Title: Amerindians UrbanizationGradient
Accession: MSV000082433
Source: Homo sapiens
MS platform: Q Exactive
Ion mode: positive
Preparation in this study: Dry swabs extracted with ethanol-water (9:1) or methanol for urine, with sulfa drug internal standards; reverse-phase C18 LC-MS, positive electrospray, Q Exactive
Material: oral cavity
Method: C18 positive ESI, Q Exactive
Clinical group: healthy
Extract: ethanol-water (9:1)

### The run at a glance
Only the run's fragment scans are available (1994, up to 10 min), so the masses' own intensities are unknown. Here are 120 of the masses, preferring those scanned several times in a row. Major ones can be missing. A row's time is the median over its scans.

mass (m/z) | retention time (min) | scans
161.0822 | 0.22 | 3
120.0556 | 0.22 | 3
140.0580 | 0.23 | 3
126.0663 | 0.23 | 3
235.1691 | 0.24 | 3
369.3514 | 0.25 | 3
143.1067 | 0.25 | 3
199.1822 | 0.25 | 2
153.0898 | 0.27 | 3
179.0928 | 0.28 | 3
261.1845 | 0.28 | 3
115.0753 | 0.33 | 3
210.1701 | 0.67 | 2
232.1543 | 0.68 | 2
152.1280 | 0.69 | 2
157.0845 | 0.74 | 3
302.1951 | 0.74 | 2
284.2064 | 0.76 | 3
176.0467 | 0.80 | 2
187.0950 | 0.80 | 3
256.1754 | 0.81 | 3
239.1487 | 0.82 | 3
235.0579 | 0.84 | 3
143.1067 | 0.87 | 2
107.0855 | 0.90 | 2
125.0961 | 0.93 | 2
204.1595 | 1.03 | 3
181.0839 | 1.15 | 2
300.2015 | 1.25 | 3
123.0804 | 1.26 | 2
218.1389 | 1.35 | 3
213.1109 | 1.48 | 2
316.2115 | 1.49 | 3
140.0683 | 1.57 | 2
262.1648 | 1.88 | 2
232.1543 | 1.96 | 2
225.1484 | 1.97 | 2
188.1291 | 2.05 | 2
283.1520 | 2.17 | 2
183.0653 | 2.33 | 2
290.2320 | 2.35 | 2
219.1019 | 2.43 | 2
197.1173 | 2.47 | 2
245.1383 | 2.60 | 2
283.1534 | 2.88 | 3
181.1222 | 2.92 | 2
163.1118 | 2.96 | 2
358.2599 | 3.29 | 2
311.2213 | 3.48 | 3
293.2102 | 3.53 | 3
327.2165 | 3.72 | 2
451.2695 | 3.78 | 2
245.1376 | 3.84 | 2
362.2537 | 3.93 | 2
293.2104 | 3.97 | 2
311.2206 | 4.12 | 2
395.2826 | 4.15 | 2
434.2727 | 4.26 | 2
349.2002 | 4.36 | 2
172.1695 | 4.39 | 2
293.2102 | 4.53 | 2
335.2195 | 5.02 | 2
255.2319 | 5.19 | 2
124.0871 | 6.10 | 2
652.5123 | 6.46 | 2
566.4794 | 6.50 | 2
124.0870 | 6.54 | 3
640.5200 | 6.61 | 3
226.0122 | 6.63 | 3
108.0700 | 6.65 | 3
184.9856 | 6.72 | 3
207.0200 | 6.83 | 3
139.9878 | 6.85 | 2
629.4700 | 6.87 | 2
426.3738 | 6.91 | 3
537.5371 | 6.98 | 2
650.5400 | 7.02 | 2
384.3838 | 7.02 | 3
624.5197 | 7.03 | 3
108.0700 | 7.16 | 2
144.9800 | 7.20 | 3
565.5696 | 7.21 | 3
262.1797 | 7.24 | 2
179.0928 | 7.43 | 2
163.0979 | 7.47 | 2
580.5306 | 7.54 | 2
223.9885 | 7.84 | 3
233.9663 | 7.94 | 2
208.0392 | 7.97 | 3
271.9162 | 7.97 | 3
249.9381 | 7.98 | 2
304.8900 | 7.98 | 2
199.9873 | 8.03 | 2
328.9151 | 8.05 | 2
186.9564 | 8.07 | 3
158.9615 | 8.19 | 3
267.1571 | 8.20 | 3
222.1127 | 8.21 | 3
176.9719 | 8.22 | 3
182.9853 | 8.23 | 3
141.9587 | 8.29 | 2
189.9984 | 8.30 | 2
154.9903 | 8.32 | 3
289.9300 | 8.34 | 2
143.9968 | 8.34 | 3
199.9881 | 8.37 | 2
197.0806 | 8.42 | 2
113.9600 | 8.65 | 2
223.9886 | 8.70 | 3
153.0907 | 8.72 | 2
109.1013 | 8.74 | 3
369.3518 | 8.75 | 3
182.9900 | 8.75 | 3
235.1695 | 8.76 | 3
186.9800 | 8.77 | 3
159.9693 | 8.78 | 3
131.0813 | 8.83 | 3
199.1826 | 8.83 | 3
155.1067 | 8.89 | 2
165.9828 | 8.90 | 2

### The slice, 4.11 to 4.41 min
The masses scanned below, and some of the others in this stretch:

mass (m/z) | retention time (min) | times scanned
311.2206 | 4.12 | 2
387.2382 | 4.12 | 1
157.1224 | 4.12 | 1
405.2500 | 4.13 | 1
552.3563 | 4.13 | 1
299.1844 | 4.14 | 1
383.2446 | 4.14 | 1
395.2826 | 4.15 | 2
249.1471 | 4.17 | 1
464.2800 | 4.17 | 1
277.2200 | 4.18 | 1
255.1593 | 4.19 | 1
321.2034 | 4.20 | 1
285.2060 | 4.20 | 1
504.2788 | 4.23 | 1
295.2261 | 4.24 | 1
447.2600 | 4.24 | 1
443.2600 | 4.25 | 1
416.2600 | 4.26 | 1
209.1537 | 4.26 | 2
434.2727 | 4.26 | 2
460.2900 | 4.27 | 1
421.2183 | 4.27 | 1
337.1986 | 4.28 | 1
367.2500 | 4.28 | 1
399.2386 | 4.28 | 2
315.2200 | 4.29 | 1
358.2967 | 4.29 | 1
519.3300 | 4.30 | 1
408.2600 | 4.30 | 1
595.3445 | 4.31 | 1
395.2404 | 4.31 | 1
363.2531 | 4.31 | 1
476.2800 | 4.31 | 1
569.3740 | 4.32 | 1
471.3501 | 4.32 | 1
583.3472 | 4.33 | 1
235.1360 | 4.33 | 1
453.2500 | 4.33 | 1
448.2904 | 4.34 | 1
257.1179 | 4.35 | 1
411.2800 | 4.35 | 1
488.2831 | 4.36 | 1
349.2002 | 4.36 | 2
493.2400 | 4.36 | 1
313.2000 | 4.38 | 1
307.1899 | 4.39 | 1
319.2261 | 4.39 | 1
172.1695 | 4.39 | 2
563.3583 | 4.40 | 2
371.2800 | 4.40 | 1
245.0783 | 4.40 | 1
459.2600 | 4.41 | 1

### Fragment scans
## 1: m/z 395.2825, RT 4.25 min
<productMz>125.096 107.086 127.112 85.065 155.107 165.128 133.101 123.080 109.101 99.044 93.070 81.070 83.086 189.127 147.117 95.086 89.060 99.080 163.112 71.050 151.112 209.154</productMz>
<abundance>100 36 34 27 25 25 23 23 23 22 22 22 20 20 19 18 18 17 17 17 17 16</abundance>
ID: Tentative formulas, best first: C20H43O5S+ 0.56. Top candidate: [M+H]+ of C20H42O5S. Assuming C20H43O5S+: fragment formulas: 209.154 C13H21O2+, 189.127 C13H17O+, 165.128 C11H17O+, 163.112 C11H15O+, 155.107 C9H15O2+, 151.112 C10H15O+, 147.117 C11H15+, 127.112 C8H15O+, 125.096 C8H13O+, 123.080 C8H11O+, 109.101 C8H13+, 107.086 C8H11+, 99.080 C6H11O+, 99.044 C5H7O2+, 95.086 C7H11+, 93.070 C7H9+, 85.065 C5H9O+, 83.086 C6H11+, 81.070 C6H9+, 71.050 C4H7O+. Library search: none.

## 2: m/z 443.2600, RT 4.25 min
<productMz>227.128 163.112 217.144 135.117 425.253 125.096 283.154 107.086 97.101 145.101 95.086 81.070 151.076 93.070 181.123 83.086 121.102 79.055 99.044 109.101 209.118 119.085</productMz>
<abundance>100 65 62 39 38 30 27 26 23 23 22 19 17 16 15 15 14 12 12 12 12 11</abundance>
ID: Low-mass fragments fit 163.112 C11H15O+, 145.101 C11H13+, 135.117 C10H15+, 125.096 C8H13O+, 119.085 C9H11+, 109.101 C8H13+, 107.086 C8H11+, 99.044 C5H7O2+, 97.101 C7H13+, 95.086 C7H11+, 93.070 C7H9+, 83.086 C6H11+, 81.070 C6H9+, 79.055 C6H7+. Formula: undetermined. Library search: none.

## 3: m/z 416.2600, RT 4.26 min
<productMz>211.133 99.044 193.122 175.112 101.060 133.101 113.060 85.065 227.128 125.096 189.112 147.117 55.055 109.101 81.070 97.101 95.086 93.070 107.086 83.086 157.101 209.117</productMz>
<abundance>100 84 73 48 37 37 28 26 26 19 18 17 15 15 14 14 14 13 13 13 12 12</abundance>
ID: Low-mass fragments fit 157.101 C12H13+, 147.117 C11H15+, 109.101 C8H13+, 107.086 C8H11+, 101.060 C5H9O2+, 99.044 C5H7O2+, 97.101 C7H13+, 95.086 C7H11+, 93.070 C7H9+, 85.065 C5H9O+, 83.086 C6H11+, 81.070 C6H9+, 55.055 C4H7+. Formula: undetermined. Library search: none.

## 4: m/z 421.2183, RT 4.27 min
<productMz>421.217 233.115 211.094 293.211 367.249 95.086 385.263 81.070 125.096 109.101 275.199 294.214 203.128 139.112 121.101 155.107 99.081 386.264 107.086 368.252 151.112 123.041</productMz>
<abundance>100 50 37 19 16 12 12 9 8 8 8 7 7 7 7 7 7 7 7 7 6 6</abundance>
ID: Low-mass fragments fit 155.107 C9H15O2+, 151.112 C10H15O+, 139.112 C9H15O+, 109.101 C8H13+, 107.086 C8H11+, 99.081 C6H11O+, 95.086 C7H11+, 81.070 C6H9+. Formula: undetermined. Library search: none.

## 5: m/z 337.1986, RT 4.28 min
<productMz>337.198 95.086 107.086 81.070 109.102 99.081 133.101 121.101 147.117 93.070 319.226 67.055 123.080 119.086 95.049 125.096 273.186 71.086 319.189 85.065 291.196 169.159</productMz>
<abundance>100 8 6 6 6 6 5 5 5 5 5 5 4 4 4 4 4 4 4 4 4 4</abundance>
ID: Ion formula probably C17H30NaO5+. Another ion of the same compound would help confirm this.
Peak assignments:
- 67.055: C5H7+
- 71.086: C5H11+
- 81.070: C6H9+
- 85.065: C5H9O+
- 93.070: C7H9+
- 95.049: C6H7O+
- 95.086: C7H11+
- 99.081: C6H11O+
- 107.086: C8H11+
- 109.102: C8H13+
- 119.086: C9H11+
- 123.080: C8H11O+
- 125.096: C8H13O+
- 147.117: C11H15+
- 169.159: C11H21O+
- 319.189: C17H28NaO4+ (H2O lost)
- 337.198: precursor

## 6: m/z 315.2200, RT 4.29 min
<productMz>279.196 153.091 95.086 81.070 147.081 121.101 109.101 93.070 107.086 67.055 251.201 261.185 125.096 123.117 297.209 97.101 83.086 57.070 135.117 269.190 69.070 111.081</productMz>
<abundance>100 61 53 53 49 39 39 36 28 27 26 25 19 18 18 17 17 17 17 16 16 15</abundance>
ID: Losses from the precursor: H2O to 297.209. Low-mass fragments fit 135.117 C10H15+, 125.096 C8H13O+, 123.117 C9H15+, 111.081 C7H11O+, 109.101 C8H13+, 107.086 C8H11+, 97.101 C7H13+, 95.086 C7H11+, 93.070 C7H9+, 83.086 C6H11+, 81.070 C6H9+, 69.070 C5H9+, 67.055 C5H7+, 57.070 C4H9+. Formula: undetermined. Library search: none.

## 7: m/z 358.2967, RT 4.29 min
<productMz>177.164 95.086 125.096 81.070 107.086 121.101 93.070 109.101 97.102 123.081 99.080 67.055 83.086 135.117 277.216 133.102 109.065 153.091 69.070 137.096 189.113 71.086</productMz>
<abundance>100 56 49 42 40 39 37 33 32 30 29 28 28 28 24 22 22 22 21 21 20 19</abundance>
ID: Ion C20H40NO4+, likely [M+NH4]+ of C20H36O4; structure open.
Peak assignments:
- 67.055: C5H7+
- 69.070: C5H9+
- 71.086: C5H11+
- 81.070: C6H9+
- 83.086: C6H11+
- 93.070: C7H9+
- 95.086: C7H11+
- 97.102: C7H13+
- 99.080: C6H11O+
- 107.086: C8H11+
- 109.065: C7H9O+
- 109.101: C8H13+
- 123.081: C8H11O+
- 125.096: C8H13O+
- 135.117: C10H15+
- 137.096: C9H13O+
- 153.091: C9H13O2+
- 177.164: C13H21+
- 189.113: C9H17O4+
- 277.216: C18H29O2+

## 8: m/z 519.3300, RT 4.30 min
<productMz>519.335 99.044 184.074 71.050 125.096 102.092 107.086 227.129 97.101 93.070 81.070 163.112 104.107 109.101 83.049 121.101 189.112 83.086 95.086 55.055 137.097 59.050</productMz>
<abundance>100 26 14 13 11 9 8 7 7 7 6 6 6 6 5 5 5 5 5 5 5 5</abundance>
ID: Low-mass fragments fit 163.112 C11H15O+, 137.097 C9H13O+, 109.101 C8H13+, 107.086 C8H11+, 104.107 C5H14NO+, 102.092 C5H12NO+, 99.044 C5H7O2+, 97.101 C7H13+, 95.086 C7H11+, 93.070 C7H9+, 83.086 C6H11+, 83.049 C5H7O+, 81.070 C6H9+, 71.050 C4H7O+, 59.050 C3H7O+, 55.055 C4H7+. Often a marker: 104.107 (choline); isomers are possible. Formula: undetermined. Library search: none.

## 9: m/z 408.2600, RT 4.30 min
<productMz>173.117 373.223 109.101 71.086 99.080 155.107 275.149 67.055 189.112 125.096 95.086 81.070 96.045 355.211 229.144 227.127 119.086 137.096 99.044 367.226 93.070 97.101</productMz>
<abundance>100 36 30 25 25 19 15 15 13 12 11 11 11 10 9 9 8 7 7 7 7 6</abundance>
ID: Ion formula probably C19H38NO8+.
Peak assignments:
- 67.055: C5H7+
- 71.086: C5H11+
- 81.070: C6H9+
- 93.070: C7H9+
- 95.086: C7H11+
- 97.101: C7H13+
- 99.044: C5H7O2+
- 99.080: C6H11O+
- 109.101: C8H13+
- 119.086: C9H11+
- 125.096: C8H13O+
- 137.096: C9H13O+
- 155.107: C9H15O2+
- 173.117: C9H17O3+
- 189.112: C9H17O4+
- 229.144: C12H21O4+
- 275.149: C13H23O6+
- 355.211: C19H31O6+ (2 H2O + NH3 lost)
- 373.223: C19H33O7+ (H2O + NH3 lost)

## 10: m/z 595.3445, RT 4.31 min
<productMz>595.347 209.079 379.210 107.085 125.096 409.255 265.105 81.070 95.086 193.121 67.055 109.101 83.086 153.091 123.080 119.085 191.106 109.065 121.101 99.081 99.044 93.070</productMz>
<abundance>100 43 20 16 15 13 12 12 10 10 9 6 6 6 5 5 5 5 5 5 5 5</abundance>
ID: Ion formula probably C30H52NaO10+. Another ion of the same compound would help confirm this.
Peak assignments:
- 67.055: C5H7+
- 81.070: C6H9+
- 83.086: C6H11+
- 93.070: C7H9+
- 95.086: C7H11+
- 99.044: C5H7O2+
- 99.081: C6H11O+
- 107.085: C8H11+
- 109.065: C7H9O+
- 109.101: C8H13+
- 119.085: C9H11+
- 123.080: C8H11O+
- 125.096: C8H13O+
- 153.091: C9H13O2+
- 209.079: C9H14NaO4+
- 265.105: C12H18NaO5+
- 409.255: C21H38NaO6+
- 595.347: precursor

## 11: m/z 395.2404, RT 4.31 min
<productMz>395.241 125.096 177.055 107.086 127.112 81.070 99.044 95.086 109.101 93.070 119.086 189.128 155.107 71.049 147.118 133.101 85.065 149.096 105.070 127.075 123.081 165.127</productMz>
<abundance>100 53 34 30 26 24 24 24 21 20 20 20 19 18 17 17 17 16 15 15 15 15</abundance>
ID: Ion formula probably C22H35O6+. Another ion of the same compound would help confirm this.
Peak assignments:
- 71.049: C4H7O+
- 81.070: C6H9+
- 85.065: C5H9O+
- 93.070: C7H9+
- 95.086: C7H11+
- 99.044: C5H7O2+
- 105.070: C8H9+
- 107.086: C8H11+
- 109.101: C8H13+
- 119.086: C9H11+
- 123.081: C8H11O+
- 125.096: C8H13O+
- 127.075: C7H11O2+
- 127.112: C8H15O+
- 147.118: C11H15+
- 149.096: C10H13O+
- 155.107: C9H15O2+
- 165.127: C11H17O+
- 177.055: C10H9O3+
- 189.128: C13H17O+
- 395.241: precursor

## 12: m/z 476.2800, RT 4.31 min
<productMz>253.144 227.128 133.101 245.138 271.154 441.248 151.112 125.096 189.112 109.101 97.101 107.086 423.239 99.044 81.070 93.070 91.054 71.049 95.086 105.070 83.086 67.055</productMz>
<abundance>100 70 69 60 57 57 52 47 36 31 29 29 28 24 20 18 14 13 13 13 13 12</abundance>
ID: Low-mass fragments fit 151.112 C10H15O+, 125.096 C8H13O+, 109.101 C8H13+, 107.086 C8H11+, 105.070 C8H9+, 99.044 C5H7O2+, 97.101 C7H13+, 95.086 C7H11+, 93.070 C7H9+, 91.054 C7H7+, 83.086 C6H11+, 81.070 C6H9+, 71.049 C4H7O+, 67.055 C5H7+. Formula: undetermined. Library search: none.

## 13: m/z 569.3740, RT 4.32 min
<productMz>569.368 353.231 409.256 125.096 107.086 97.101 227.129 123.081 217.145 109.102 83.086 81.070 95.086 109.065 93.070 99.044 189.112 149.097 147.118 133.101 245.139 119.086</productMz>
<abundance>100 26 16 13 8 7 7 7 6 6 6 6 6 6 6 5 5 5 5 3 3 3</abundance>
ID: Low-mass fragments fit 149.097 C10H13O+, 147.118 C11H15+, 125.096 C8H13O+, 123.081 C8H11O+, 119.086 C9H11+, 109.102 C8H13+, 109.065 C7H9O+, 107.086 C8H11+, 99.044 C5H7O2+, 97.101 C7H13+, 95.086 C7H11+, 93.070 C7H9+, 83.086 C6H11+, 81.070 C6H9+. Formula: undetermined. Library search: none.

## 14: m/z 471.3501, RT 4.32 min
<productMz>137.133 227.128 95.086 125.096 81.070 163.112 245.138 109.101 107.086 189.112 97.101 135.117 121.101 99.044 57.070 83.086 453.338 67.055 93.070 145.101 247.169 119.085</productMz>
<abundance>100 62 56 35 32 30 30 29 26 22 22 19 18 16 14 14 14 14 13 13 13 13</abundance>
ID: Tentative formulas, best first: C27H51O4S+ 0.51. Top candidate: [M+H]+ of C27H50O4S. Assuming C27H51O4S+: peaks explained: 453.338 C27H49O3S+, 247.169 C16H23O2+, 227.128 C12H19O4+, 189.112 C9H17O4+, 163.112 C11H15O+, 145.101 C11H13+, 137.133 C10H17+, 135.117 C10H15+, 125.096 C8H13O+, 119.085 C9H11+, 109.101 C8H13+, 107.086 C8H11+, 99.044 C5H7O2+, 97.101 C7H13+, 95.086 C7H11+, 93.070 C7H9+, 83.086 C6H11+, 81.070 C6H9+, 67.055 C5H7+, 57.070 C4H9+. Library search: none.

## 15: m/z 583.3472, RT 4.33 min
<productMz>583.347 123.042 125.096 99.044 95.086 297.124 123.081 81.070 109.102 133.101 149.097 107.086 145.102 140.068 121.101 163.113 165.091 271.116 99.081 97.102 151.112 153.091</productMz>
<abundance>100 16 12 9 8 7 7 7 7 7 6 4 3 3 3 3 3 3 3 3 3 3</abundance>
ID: Low-mass fragments fit 151.112 C10H15O+, 149.097 C10H13O+, 145.102 C11H13+, 125.096 C8H13O+, 123.081 C8H11O+, 109.102 C8H13+, 107.086 C8H11+, 99.081 C6H11O+, 99.044 C5H7O2+, 97.102 C7H13+, 95.086 C7H11+, 81.070 C6H9+. Formula: undetermined. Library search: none.

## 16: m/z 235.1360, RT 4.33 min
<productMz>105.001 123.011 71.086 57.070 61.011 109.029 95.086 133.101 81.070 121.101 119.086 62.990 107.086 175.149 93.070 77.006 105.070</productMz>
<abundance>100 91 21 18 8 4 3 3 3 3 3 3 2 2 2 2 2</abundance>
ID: Ion C11H23O3S+, likely [M+H]+ of C11H22O3S; structure open. This scan alone may not settle the call.
Peak assignments:
- 57.070: C4H9+
- 61.011: C2H5S+
- 71.086: C5H11+
- 105.001: C3H5O2S+
- 123.011: C3H7O3S+

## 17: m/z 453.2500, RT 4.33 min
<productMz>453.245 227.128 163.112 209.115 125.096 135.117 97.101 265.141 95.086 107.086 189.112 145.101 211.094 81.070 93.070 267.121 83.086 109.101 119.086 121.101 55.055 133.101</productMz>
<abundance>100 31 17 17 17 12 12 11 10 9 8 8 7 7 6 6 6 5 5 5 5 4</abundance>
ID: The ion at 227.128 would be the monomer if this is a proton-bound dimer. Low-mass fragments fit 163.112 C11H15O+, 145.101 C11H13+, 135.117 C10H15+, 119.086 C9H11+, 109.101 C8H13+, 107.086 C8H11+, 97.101 C7H13+, 95.086 C7H11+, 93.070 C7H9+, 83.086 C6H11+, 81.070 C6H9+, 55.055 C4H7+. Tentative formulas, best first: C25H33N4O4+ 0.38. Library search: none.

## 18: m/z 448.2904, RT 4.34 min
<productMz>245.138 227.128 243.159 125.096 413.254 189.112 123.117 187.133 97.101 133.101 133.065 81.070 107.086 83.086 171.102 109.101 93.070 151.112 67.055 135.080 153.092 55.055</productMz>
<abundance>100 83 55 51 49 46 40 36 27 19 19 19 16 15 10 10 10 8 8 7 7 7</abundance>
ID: Ion formula probably C22H42NO8+.
Peak assignments:
- 55.055: C4H7+
- 67.055: C5H7+
- 81.070: C6H9+
- 83.086: C6H11+
- 93.070: C7H9+
- 97.101: C7H13+
- 107.086: C8H11+
- 109.101: C8H13+
- 123.117: C9H15+
- 125.096: C8H13O+
- 133.065: C9H9O+
- 135.080: C9H11O+
- 151.112: C10H15O+
- 153.092: C9H13O2+
- 171.102: C9H15O3+
- 187.133: C10H19O3+
- 189.112: C9H17O4+
- 227.128: C12H19O4+
- 243.159: C13H23O4+
- 245.138: C12H21O5+
- 413.254: C22H37O7+ (H2O + NH3 lost)

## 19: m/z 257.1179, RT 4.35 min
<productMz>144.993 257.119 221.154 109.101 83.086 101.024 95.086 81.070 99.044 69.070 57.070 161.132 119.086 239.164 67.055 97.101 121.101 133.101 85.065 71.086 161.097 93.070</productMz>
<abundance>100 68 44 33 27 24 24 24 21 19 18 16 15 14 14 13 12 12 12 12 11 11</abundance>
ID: Elutes with scan 16, and together they fit one molecule, C11H22O3S, as [M+H]+ there and [M+Na]+ here. The ion is then C11H22NaO3S+.
Peak assignments:
- 57.070: C4H9+
- 67.055: C5H7+
- 69.070: C5H9+
- 71.086: C5H11+
- 81.070: C6H9+
- 83.086: C6H11+
- 85.065: C5H9O+
- 93.070: C7H9+
- 95.086: C7H11+
- 97.101: C7H13+
- 99.044: C5H7O2+
- 101.024: C4H5O3+
- 109.101: C8H13+
- 119.086: C9H11+
- 144.993: C3H6NaO3S+
- 257.119: precursor

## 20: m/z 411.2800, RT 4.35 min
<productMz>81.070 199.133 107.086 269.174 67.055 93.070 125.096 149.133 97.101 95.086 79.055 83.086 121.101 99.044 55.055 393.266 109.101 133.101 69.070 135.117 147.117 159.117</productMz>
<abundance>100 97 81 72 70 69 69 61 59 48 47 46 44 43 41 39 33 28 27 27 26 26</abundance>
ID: Low-mass fragments fit 159.117 C12H15+, 149.133 C11H17+, 147.117 C11H15+, 135.117 C10H15+, 125.096 C8H13O+, 109.101 C8H13+, 107.086 C8H11+, 99.044 C5H7O2+, 97.101 C7H13+, 95.086 C7H11+, 93.070 C7H9+, 83.086 C6H11+, 81.070 C6H9+, 79.055 C6H7+, 69.070 C5H9+, 67.055 C5H7+, 55.055 C4H7+. Formula: undetermined. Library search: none.

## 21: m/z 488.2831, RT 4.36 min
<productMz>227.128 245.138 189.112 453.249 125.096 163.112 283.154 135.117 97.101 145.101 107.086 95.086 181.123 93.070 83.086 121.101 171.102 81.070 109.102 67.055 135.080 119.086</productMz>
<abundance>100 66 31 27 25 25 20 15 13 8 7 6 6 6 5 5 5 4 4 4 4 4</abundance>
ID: Ion formula probably C24H42NO9+. Another ion of the same compound would help confirm this.
Peak assignments:
- 67.055: C5H7+
- 81.070: C6H9+
- 83.086: C6H11+
- 93.070: C7H9+
- 95.086: C7H11+
- 97.101: C7H13+
- 107.086: C8H11+
- 109.102: C8H13+
- 125.096: C8H13O+
- 135.117: C10H15+
- 145.101: C11H13+
- 163.112: C11H15O+
- 171.102: C9H15O3+
- 181.123: C11H17O2+
- 189.112: C9H17O4+
- 227.128: C12H19O4+
- 245.138: C12H21O5+
- 283.154: C15H23O5+
- 453.249: C24H37O8+ (H2O + NH3 lost)

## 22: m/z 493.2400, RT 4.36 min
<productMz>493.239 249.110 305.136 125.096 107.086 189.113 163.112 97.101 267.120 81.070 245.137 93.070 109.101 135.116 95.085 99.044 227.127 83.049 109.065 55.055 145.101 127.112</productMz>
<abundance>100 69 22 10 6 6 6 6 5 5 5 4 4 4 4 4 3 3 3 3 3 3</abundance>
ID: Ion C24H38NaO9+, likely [M+Na]+ of C24H38O9; structure open.
Peak assignments:
- 55.055: C4H7+
- 81.070: C6H9+
- 83.049: C5H7O+
- 93.070: C7H9+
- 95.085: C7H11+
- 97.101: C7H13+
- 99.044: C5H7O2+
- 107.086: C8H11+
- 109.065: C7H9O+
- 109.101: C8H13+
- 125.096: C8H13O+
- 135.116: C10H15+
- 145.101: C11H13+
- 163.112: C11H15O+
- 189.113: C9H17O4+
- 227.127: C12H19O4+
- 249.110: C12H18NaO4+
- 267.120: C12H20NaO5+
- 305.136: C15H22NaO5+
- 493.239: precursor

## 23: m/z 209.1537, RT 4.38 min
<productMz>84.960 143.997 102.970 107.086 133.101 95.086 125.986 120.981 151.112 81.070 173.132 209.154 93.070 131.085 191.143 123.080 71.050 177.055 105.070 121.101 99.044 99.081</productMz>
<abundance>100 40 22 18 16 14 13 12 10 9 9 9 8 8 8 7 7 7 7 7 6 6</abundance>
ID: The ion is C13H21O2+. This scan alone may not settle the call. Much of the strong signal is not assigned to this ion.

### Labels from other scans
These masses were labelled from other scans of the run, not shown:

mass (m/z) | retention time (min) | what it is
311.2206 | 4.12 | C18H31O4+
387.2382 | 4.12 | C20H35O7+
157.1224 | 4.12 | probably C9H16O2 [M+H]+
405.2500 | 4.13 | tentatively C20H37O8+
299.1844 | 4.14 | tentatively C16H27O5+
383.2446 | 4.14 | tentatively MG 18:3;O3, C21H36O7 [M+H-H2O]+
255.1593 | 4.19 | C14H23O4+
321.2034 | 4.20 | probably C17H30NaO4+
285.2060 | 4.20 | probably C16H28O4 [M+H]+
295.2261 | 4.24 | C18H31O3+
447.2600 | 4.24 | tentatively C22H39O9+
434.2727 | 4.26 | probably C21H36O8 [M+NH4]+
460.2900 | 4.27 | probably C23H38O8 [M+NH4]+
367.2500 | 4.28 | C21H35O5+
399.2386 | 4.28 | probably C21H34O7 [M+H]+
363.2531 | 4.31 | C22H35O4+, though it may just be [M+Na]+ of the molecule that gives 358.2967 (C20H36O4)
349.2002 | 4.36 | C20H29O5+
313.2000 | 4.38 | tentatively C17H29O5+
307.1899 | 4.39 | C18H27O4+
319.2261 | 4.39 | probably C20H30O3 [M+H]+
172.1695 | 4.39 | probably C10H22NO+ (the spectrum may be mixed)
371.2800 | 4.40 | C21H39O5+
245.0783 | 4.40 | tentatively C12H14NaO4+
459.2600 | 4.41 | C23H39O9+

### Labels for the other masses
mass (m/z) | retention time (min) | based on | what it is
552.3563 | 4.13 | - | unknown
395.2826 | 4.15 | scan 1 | unknown
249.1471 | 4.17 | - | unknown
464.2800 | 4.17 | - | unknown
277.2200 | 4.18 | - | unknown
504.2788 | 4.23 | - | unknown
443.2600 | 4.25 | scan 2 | unknown
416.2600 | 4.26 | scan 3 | unknown
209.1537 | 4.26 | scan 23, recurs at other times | probably C13H21O2+ (the spectrum may be mixed) (perhaps background, or a peak's tail)
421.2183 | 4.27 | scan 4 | unknown
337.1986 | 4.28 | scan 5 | tentatively C17H30NaO5+
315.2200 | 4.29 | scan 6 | unknown
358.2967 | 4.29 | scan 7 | probably C20H36O4 [M+NH4]+
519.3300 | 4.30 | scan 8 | unknown
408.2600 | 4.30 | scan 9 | tentatively C19H38NO8+
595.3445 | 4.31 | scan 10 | tentatively C30H52NaO10+
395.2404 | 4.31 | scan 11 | tentatively C22H35O6+
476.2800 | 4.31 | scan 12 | unknown
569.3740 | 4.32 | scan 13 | unknown
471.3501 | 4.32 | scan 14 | unknown
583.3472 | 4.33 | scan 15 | unknown
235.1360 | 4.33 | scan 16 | probably C11H22O3S [M+H]+
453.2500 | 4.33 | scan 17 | unknown
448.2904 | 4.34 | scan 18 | tentatively C22H42NO8+
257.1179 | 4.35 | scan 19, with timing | probably [M+Na]+ of the molecule that gives 235.1360 (C11H22O3S)
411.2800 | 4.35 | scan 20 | unknown
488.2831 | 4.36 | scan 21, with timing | probably [M+NH4]+ of the molecule that gives 493.2400 (C24H38O9)
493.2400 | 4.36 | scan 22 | probably C24H38O9 [M+Na]+
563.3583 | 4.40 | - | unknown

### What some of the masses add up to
- At 4.33 min, 2 masses probably come from one molecule, C11H22O3S: 235.1360 [M+H]+ and 257.1179 [M+Na]+.
- At 4.36 min, 2 masses probably come from one molecule, C24H38O9: 493.2400 [M+Na]+ and 488.2831 [M+NH4]+.